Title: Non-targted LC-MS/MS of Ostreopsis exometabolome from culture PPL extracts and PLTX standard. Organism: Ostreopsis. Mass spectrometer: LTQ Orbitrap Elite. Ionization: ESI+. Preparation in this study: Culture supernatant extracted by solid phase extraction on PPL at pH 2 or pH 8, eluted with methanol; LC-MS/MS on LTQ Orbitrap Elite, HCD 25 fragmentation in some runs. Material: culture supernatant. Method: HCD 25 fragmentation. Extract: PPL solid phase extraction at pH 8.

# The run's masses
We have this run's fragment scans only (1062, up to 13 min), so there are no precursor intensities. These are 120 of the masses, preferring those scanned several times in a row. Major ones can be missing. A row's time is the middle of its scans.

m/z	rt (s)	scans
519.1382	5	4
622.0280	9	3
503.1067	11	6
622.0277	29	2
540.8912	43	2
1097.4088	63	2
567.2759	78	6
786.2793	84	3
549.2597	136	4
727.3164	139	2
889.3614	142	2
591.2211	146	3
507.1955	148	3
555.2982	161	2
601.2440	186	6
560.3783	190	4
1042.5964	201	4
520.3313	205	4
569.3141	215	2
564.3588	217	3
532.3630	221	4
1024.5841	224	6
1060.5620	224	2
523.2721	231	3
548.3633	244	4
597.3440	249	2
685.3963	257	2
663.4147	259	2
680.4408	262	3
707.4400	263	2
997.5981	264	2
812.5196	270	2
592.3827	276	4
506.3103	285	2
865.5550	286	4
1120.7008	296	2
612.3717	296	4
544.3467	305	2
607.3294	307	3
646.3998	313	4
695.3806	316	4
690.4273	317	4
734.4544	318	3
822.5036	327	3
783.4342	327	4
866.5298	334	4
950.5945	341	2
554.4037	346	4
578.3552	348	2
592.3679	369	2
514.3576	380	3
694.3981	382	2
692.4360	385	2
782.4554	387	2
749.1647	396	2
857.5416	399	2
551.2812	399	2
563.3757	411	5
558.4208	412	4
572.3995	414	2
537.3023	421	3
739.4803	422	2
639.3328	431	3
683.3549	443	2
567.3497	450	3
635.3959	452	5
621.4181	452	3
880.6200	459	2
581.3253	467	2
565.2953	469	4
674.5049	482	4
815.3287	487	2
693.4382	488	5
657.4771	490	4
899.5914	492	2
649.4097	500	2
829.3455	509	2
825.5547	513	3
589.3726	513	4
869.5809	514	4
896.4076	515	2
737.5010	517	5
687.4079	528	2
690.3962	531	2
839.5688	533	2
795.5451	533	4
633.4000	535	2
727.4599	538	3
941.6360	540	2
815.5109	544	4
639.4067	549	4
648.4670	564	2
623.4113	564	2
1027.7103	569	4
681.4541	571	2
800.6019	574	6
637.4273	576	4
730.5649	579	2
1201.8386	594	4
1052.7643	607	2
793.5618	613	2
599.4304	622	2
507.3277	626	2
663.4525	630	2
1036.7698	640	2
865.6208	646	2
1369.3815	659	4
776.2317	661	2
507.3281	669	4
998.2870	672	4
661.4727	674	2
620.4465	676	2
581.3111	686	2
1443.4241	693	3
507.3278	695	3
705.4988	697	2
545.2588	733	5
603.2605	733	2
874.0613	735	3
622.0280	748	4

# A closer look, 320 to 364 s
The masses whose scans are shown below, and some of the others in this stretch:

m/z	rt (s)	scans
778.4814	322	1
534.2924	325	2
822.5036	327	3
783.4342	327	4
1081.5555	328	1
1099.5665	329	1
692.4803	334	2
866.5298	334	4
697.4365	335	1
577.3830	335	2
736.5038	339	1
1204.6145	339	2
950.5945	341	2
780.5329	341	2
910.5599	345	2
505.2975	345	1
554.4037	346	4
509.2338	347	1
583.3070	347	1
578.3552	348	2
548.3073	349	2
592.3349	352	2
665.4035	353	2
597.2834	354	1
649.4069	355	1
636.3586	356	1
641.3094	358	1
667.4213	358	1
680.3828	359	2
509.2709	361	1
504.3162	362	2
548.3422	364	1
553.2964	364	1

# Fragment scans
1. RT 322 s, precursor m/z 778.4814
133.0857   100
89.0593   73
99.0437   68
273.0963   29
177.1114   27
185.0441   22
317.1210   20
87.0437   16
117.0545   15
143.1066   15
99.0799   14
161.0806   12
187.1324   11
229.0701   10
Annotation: Ion C35H72NO17+, likely [M+NH4]+ of C35H68O17; structure open. Estimated probability 0.93.
Peak assignments: 87.0437 C4H7O2+ | 89.0593 C4H9O2+ | 99.0437 C5H7O2+ | 99.0799 C6H11O+ | 117.0545 C5H9O3+ | 143.1066 C8H15O2+ | 161.0806 C7H13O4+ | 177.1114 C8H17O4+ | 185.0441 C8H9O5+ | 187.1324 C10H19O3+ | 229.0701 C10H13O6+ | 273.0963 C12H17O7+ | 317.1210 C14H21O8+
Ranked candidates for C35H68O17 [M+NH4]+: C#CCOCCOCCOCCOCCOCCOCCOCCOCCOCCOCCOCCOCCOCCOCCOCCOCCO, p=16% | something else, p=84%

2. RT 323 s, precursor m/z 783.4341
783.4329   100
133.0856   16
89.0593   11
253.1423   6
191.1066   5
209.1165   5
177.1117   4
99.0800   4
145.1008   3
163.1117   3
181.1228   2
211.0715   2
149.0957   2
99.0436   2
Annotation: Ion C35H68NaO17+, likely [M+Na]+ of C35H68O17; structure open. This ion alone may not settle the call. Estimated probability 0.92.
Peak assignments: 89.0593 C4H9O2+ | 99.0436 C5H7O2+ | 99.0800 C6H11O+ | 145.1008 C11H13+ | 149.0957 C10H13O+ | 163.1117 C11H15O+ | 177.1117 C8H17O4+ | 181.1228 C11H17O2+ | 191.1066 C12H15O2+ | 209.1165 C12H17O3+ | 253.1423 C14H21O4+ | 783.4329 C35H68NaO17+ (precursor)

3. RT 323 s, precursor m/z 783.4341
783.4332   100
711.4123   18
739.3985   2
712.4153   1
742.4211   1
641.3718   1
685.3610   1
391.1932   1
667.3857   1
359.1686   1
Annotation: Ion C35H68NaO17+, likely [M+Na]+ of C35H68O17; structure open. This ion alone may not settle the call. Estimated probability 0.92.

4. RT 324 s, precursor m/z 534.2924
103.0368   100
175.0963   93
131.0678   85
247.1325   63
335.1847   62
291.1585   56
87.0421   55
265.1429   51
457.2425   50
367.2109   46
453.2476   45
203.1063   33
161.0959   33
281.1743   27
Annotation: Ion C25H44NO11+, likely [M+NH4]+ of C25H40O11; structure open. Estimated probability 0.77.
Peak assignments: 161.0959 C11H13O+ | 175.0963 C8H15O4+ | 203.1063 C13H15O2+ | 247.1325 C15H19O3+ | 265.1429 C15H21O4+ | 281.1743 C16H25O4+ | 291.1585 C17H23O4+ | 367.2109 C20H31O6+ | 453.2476 C24H37O8+ | 457.2425 C23H37O9+ loss of C2H7NO2

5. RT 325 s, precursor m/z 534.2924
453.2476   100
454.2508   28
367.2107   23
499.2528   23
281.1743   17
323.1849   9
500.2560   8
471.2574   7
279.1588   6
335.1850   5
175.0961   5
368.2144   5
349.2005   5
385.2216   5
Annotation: Best ion formula, uncertain: C25H44NO11+. Estimated probability 0.51.
Peak assignments: 175.0961 C8H15O4+ | 279.1588 C16H23O4+ | 281.1743 C16H25O4+ | 323.1849 C18H27O5+ | 367.2107 C20H31O6+ | 385.2216 C20H33O7+ | 453.2476 C24H37O8+ | 471.2574 C24H39O9+ loss of CH5NO2 | 499.2528 C25H39O10+ loss of H2O + NH3

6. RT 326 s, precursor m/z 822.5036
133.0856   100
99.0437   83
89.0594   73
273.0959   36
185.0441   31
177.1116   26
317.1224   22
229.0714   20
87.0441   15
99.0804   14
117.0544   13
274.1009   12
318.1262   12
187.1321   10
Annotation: By mass alone: 117.0544 C5H9O3+, 99.0804 C6H11O+, 89.0594 C4H9O2+, 87.0441 C4H7O2+. Often a marker: 89.0594 (polyethylene glycol unit); isomers are possible. No formula scored well. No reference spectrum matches.

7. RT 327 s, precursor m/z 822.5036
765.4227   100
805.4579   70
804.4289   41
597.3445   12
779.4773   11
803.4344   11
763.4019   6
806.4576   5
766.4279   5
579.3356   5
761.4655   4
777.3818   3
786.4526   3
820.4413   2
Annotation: Best ion formula, uncertain: C37H76NO18+. A better scan would help confirm this. Some main peaks are unassigned, so the spectrum may be mixed.

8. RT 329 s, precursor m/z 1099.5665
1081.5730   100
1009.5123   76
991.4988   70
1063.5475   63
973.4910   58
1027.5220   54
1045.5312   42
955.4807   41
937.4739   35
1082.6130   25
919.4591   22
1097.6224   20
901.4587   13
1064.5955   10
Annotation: Precursor loses 2 H2O to 1063.5475, 3 H2O to 1045.5312. No formula scored well. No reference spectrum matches.

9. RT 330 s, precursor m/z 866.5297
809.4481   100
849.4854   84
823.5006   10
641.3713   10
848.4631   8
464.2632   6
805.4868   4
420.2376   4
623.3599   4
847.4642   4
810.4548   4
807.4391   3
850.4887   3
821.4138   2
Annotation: Best ion formula, uncertain: C39H80NO19+. A better scan would help confirm this. Some main peaks are unassigned, so the spectrum may be mixed.

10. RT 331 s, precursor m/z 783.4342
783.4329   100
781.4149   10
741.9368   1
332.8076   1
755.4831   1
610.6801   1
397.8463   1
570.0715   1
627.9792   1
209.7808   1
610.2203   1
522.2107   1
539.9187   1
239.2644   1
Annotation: The ion is C35H68NaO17+. This ion alone may not settle the call.

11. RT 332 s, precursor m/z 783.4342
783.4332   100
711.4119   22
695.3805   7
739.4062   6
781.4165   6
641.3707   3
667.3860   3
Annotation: Ion C35H68NaO17+, likely [M+Na]+ of C35H68O17; structure open. This ion alone may not settle the call. Estimated probability 0.74.

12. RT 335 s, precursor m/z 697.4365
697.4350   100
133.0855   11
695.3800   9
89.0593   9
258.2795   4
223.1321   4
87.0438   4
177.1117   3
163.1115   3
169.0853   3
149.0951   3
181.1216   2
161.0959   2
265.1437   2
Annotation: By mass alone: 163.1115 C11H15O+, 89.0593 C4H9O2+, 87.0438 C4H7O2+. Often a marker: 89.0593 (polyethylene glycol unit); isomers are possible. No formula scored well. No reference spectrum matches.

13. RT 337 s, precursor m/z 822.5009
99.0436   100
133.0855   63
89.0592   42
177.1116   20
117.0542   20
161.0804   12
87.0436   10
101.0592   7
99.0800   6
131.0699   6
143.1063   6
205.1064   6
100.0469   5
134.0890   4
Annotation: Ion C37H76NO18+, likely [M+NH4]+ of C37H72O18; structure open. Estimated probability 0.88.
Peak assignments: 87.0436 C4H7O2+ | 89.0592 C4H9O2+ | 99.0436 C5H7O2+ | 99.0800 C6H11O+ | 101.0592 C5H9O2+ | 117.0542 C5H9O3+ | 131.0699 C6H11O3+ | 143.1063 C8H15O2+ | 161.0804 C7H13O4+ | 177.1116 C8H17O4+ | 205.1064 C9H17O5+

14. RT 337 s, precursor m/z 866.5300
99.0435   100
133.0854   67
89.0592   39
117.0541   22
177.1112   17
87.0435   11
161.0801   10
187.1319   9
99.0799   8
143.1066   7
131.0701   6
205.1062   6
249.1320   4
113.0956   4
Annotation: Ion C39H80NO19+, likely [M+NH4]+ of C39H76O19; structure open. Estimated probability 0.81.
Peak assignments: 87.0435 C4H7O2+ | 89.0592 C4H9O2+ | 99.0435 C5H7O2+ | 99.0799 C6H11O+ | 117.0541 C5H9O3+ | 131.0701 C6H11O3+ | 143.1066 C8H15O2+ | 161.0801 C7H13O4+ | 177.1112 C8H17O4+ | 187.1319 C10H19O3+ | 205.1062 C9H17O5+

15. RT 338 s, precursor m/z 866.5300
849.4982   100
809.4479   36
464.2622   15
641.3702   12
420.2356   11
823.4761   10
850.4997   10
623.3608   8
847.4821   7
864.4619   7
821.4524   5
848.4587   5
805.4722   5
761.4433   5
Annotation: Best ion formula, uncertain: C39H80NO19+. A better scan would help confirm this.

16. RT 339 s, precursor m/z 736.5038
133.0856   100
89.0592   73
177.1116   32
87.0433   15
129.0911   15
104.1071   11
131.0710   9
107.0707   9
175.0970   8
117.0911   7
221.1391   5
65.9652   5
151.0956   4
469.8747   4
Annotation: By mass alone: 129.0911 C7H13O2+, 117.0911 C6H13O2+, 107.0707 C4H11O3+, 104.1071 C5H14NO+, 89.0592 C4H9O2+, 87.0433 C4H7O2+. Often a marker: 89.0592 (polyethylene glycol unit); isomers are possible. No formula scored well. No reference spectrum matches.

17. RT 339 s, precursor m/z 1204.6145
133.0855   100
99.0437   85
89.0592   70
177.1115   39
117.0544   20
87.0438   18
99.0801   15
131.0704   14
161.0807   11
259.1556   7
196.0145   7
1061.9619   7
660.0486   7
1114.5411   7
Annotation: By mass alone: 131.0704 C6H11O3+, 117.0544 C5H9O3+, 89.0592 C4H9O2+, 87.0438 C4H7O2+. Often a marker: 89.0592 (polyethylene glycol unit); isomers are possible. No formula scored well. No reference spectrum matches.

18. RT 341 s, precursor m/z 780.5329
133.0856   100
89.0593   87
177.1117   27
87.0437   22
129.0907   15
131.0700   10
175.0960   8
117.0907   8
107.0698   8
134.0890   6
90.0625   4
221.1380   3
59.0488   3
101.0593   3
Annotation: Best ion formula, uncertain: C36H78NO16+. Estimated probability 0.65.
Peak assignments: 87.0437 C4H7O2+ | 89.0593 C4H9O2+ | 107.0698 C4H11O3+ | 117.0907 C6H13O2+ | 129.0907 C7H13O2+ | 131.0700 C6H11O3+ | 175.0960 C8H15O4+ | 177.1117 C8H17O4+

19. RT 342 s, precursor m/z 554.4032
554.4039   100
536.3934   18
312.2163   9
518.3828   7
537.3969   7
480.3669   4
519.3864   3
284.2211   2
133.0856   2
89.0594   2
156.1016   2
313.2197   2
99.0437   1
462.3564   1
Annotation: The ion is C31H56NO7+. Estimated probability 0.91.
Peak assignments: 99.0437 C5H7O2+ | 156.1016 C8H14NO2+ | 284.2211 C16H30NO3+ | 312.2163 C17H30NO4+ | 462.3564 C28H48NO4+ loss of C3H8O3 | 480.3669 C28H50NO5+ loss of C3H6O2 | 518.3828 C31H52NO5+ loss of 2 H2O | 536.3934 C31H54NO6+ loss of H2O | 554.4039 C31H56NO7+ (precursor)

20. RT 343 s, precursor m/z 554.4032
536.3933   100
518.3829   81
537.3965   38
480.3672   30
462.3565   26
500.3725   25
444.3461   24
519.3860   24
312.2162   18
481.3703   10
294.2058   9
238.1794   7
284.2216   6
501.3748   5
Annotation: Ion C31H56NO7+, likely [M+H]+ of C31H55NO7; structure open. Estimated probability 0.73.
Peak assignments: 238.1794 C14H24NO2+ | 284.2216 C16H30NO3+ | 294.2058 C17H28NO3+ | 312.2162 C17H30NO4+ | 444.3461 C28H46NO3+ | 462.3565 C28H48NO4+ loss of C3H8O3 | 480.3672 C28H50NO5+ loss of C3H6O2 | 500.3725 C31H50NO4+ loss of 3 H2O | 518.3829 C31H52NO5+ loss of 2 H2O | 536.3933 C31H54NO6+ loss of H2O

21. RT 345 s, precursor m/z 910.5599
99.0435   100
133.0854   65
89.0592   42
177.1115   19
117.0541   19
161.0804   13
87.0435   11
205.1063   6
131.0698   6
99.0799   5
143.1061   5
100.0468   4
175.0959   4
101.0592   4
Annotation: By mass alone: 117.0541 C5H9O3+, 89.0592 C4H9O2+, 87.0435 C4H7O2+. Often a marker: 89.0592 (polyethylene glycol unit); isomers are possible. No formula scored well. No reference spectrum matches.

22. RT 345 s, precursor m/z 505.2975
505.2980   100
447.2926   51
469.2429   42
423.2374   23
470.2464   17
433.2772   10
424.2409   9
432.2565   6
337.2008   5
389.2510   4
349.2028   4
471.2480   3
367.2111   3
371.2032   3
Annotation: The ion is C23H46NaO10+. A better scan would help confirm this.

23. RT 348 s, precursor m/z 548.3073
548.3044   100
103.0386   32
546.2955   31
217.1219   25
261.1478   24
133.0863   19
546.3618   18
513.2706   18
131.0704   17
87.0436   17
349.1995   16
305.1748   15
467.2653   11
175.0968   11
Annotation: The ion is C26H46NO11+. A better scan would help confirm this. Estimated probability 0.94.
Peak assignments: 87.0436 C4H7O2+ | 103.0386 C4H7O3+ | 131.0704 C6H11O3+ | 175.0968 C8H15O4+ | 217.1219 C14H17O2+ | 261.1478 C16H21O3+ | 467.2653 C25H39O8+ | 513.2706 C26H41O10+ loss of H2O + NH3 | 548.3044 C26H46NO11+ (precursor)

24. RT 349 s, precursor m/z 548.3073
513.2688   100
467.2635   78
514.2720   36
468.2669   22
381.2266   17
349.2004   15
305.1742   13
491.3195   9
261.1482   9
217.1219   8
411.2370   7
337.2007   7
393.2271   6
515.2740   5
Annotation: Ion C26H46NO11+, likely [M+NH4]+ of C26H42O11; structure open. A better scan would help confirm this. Estimated probability 0.91.
Peak assignments: 217.1219 C14H17O2+ | 261.1482 C16H21O3+ | 337.2007 C19H29O5+ | 381.2266 C21H33O6+ | 411.2370 C22H35O7+ | 467.2635 C25H39O8+ | 513.2688 C26H41O10+ loss of H2O + NH3

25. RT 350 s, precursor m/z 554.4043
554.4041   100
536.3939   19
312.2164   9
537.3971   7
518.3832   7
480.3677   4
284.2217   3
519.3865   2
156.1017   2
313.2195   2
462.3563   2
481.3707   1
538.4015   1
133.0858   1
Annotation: Ion C31H56NO7+, likely [M+H]+ of C31H55NO7; structure open. Estimated probability 0.74.
Peak assignments: 156.1017 C8H14NO2+ | 284.2217 C16H30NO3+ | 312.2164 C17H30NO4+ | 462.3563 C28H48NO4+ loss of C3H8O3 | 480.3677 C28H50NO5+ loss of C3H6O2 | 518.3832 C31H52NO5+ loss of 2 H2O | 536.3939 C31H54NO6+ loss of H2O | 554.4041 C31H56NO7+ (precursor)

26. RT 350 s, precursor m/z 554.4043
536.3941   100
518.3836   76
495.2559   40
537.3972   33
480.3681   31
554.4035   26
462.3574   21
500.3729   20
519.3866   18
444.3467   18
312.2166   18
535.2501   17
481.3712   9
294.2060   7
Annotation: Ion C31H56NO7+, likely [M+H]+ of C31H55NO7; structure open. Estimated probability 0.72.
Peak assignments: 294.2060 C17H28NO3+ | 312.2166 C17H30NO4+ | 444.3467 C28H46NO3+ | 462.3574 C28H48NO4+ loss of C3H8O3 | 480.3681 C28H50NO5+ loss of C3H6O2 | 500.3729 C31H50NO4+ loss of 3 H2O | 518.3836 C31H52NO5+ loss of 2 H2O | 536.3941 C31H54NO6+ loss of H2O | 554.4035 C31H56NO7+ (precursor)

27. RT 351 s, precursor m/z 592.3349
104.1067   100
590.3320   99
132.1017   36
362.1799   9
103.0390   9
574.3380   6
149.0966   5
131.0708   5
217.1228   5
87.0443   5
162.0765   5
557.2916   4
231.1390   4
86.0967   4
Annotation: The ion is C28H50NO12+. A better scan would help confirm this. Estimated probability 0.91.
Peak assignments: 87.0443 C4H7O2+ | 103.0390 C4H7O3+ | 131.0708 C6H11O3+ | 149.0966 C10H13O+ | 162.0765 C6H12NO4+ | 217.1228 C14H17O2+ | 362.1799 C16H28NO8+

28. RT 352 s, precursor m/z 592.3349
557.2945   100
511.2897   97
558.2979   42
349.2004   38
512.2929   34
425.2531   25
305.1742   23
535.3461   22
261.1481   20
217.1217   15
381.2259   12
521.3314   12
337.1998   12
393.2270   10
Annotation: Ion C28H50NO12+, likely [M+NH4]+ of C28H46O12; structure open. A better scan would help confirm this. Estimated probability 0.88.
Peak assignments: 217.1217 C14H17O2+ | 261.1481 C16H21O3+ | 305.1742 C18H25O4+ | 337.1998 C19H29O5+ | 381.2259 C21H33O6+ | 425.2531 C23H37O7+ | 511.2897 C27H43O9+ | 521.3314 C26H49O10+ loss of C2HNO2 | 557.2945 C28H45O11+ loss of H2O + NH3

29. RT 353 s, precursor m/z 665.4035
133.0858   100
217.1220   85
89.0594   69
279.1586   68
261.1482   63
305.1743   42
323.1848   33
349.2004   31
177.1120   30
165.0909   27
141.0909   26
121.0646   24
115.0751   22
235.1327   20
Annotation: By mass alone: 141.0909 C8H13O2+, 121.0646 C8H9O+, 115.0751 C6H11O2+, 89.0594 C4H9O2+. Often a marker: 89.0594 (polyethylene glycol unit); isomers are possible. No formula scored well. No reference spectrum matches.

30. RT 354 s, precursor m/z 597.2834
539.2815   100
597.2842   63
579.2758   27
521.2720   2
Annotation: Candidate ion formulas, none certain: C32H46NaO7S+, score 0.58. If right, neutral C32H46O7S, [M+Na]+. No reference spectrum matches.

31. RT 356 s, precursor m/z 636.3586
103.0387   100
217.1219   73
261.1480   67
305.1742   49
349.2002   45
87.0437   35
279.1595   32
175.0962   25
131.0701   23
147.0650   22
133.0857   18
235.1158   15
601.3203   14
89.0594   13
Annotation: Ion C30H54NO13+, likely [M+NH4]+ of C30H50O13; structure open. Estimated probability 0.98.
Peak assignments: 87.0437 C4H7O2+ | 89.0594 C4H9O2+ | 103.0387 C4H7O3+ | 131.0701 C6H11O3+ | 147.0650 C6H11O4+ | 175.0962 C8H15O4+ | 217.1219 C14H17O2+ | 261.1480 C16H21O3+ | 279.1595 C16H23O4+ | 305.1742 C18H25O4+ | 349.2002 C20H29O5+ | 601.3203 C30H49O12+ loss of H2O + NH3

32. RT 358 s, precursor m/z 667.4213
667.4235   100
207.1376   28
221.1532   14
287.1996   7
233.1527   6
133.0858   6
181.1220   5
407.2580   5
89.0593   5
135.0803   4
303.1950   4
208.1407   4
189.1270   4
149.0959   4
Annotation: Candidate ion formulas, none certain: C40H59O8+, score 0.61. If right, neutral C40H58O8, [M+H]+. Under C40H59O8+: peaks explained: 407.2580 C27H35O3+, 303.1950 C19H27O3+, 287.1996 C19H27O2+, 233.1527 C15H21O2+, 221.1532 C14H21O2+, 207.1376 C13H19O2+, 189.1270 C13H17O+, 181.1220 C11H17O2+, 149.0959 C10H13O+, 135.0803 C9H11O+. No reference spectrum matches.

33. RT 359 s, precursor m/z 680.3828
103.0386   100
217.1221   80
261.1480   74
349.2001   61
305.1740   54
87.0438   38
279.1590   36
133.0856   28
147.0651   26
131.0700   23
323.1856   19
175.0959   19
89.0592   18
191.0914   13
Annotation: Ion C32H58NO14+, likely [M+NH4]+ of C32H54O14; structure open. Estimated probability 0.97.
Peak assignments: 87.0438 C4H7O2+ | 89.0592 C4H9O2+ | 103.0386 C4H7O3+ | 131.0700 C6H11O3+ | 147.0651 C6H11O4+ | 175.0959 C8H15O4+ | 191.0914 C8H15O5+ | 217.1221 C14H17O2+ | 261.1480 C16H21O3+ | 279.1590 C16H23O4+ | 305.1740 C18H25O4+ | 323.1856 C18H27O5+ | 349.2001 C20H29O5+

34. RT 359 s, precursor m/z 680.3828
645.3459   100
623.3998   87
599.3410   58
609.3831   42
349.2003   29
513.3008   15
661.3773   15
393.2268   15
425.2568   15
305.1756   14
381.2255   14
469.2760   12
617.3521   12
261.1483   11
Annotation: Ion C32H58NO14+, likely [M+NH4]+ of C32H54O14; structure open. A better scan would help confirm this. Estimated probability 0.92.
Peak assignments: 261.1483 C16H21O3+ | 305.1756 C18H25O4+ | 349.2003 C20H29O5+ | 381.2255 C21H33O6+ | 599.3410 C31H51O11+ | 609.3831 C30H57O12+ loss of C2HNO2 | 617.3521 C31H53O12+ loss of CH5NO2 | 645.3459 C32H53O13+ loss of H2O + NH3

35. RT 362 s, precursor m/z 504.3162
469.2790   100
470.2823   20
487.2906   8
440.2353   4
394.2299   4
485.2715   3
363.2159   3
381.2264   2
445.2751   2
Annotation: Ion C25H46NO9+, likely [M+NH4]+ of C25H42O9; structure open. Estimated probability 0.86.
Peak assignments: 469.2790 C25H41O8+ loss of H2O + NH3 | 487.2906 C25H43O9+ loss of NH3

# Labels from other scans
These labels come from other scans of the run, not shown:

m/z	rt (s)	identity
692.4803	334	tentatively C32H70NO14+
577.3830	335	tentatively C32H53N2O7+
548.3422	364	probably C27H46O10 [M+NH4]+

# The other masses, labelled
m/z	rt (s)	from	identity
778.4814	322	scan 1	probably C35H68O17 [M+NH4]+, in a PEG-type series, so probably a contaminant
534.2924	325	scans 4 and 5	probably C25H40O11 [M+NH4]+
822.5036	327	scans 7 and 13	probably C37H72O18 [M+NH4]+
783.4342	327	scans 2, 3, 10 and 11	probably C35H68O17 [M+Na]+, in a PEG-type series, so probably a contaminant
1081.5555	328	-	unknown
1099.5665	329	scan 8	unknown
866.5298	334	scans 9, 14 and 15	probably C39H76O19 [M+NH4]+
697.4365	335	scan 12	unknown
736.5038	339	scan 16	unknown
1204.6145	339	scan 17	unknown
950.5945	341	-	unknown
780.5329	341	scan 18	tentatively C36H78NO16+
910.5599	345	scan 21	unknown
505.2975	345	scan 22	probably C23H46NaO10+
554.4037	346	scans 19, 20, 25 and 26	probably C31H55NO7 [M+H]+
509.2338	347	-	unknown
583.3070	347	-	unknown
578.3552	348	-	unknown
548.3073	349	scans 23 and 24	probably C26H42O11 [M+NH4]+
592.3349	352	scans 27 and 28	probably C28H46O12 [M+NH4]+
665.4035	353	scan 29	unknown
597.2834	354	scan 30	unknown
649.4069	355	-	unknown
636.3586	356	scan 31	probably C30H50O13 [M+NH4]+
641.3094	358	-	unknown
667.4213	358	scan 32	unknown
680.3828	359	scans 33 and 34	probably C32H54O14 [M+NH4]+
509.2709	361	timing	probably [M+Na]+ of the molecule that gives 504.3162 (C25H42O9)
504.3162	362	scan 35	probably C25H42O9 [M+NH4]+
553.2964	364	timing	probably [M+Na]+ of the molecule that gives 548.3422 (C27H46O10)

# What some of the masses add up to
- At 362 s, 2 masses probably come from one molecule, C25H42O9: 504.3162 [M+NH4]+ and 509.2709 [M+Na]+.
- At 364 s, 2 masses probably come from one molecule, C27H46O10: 548.3422 [M+NH4]+ and 553.2964 [M+Na]+.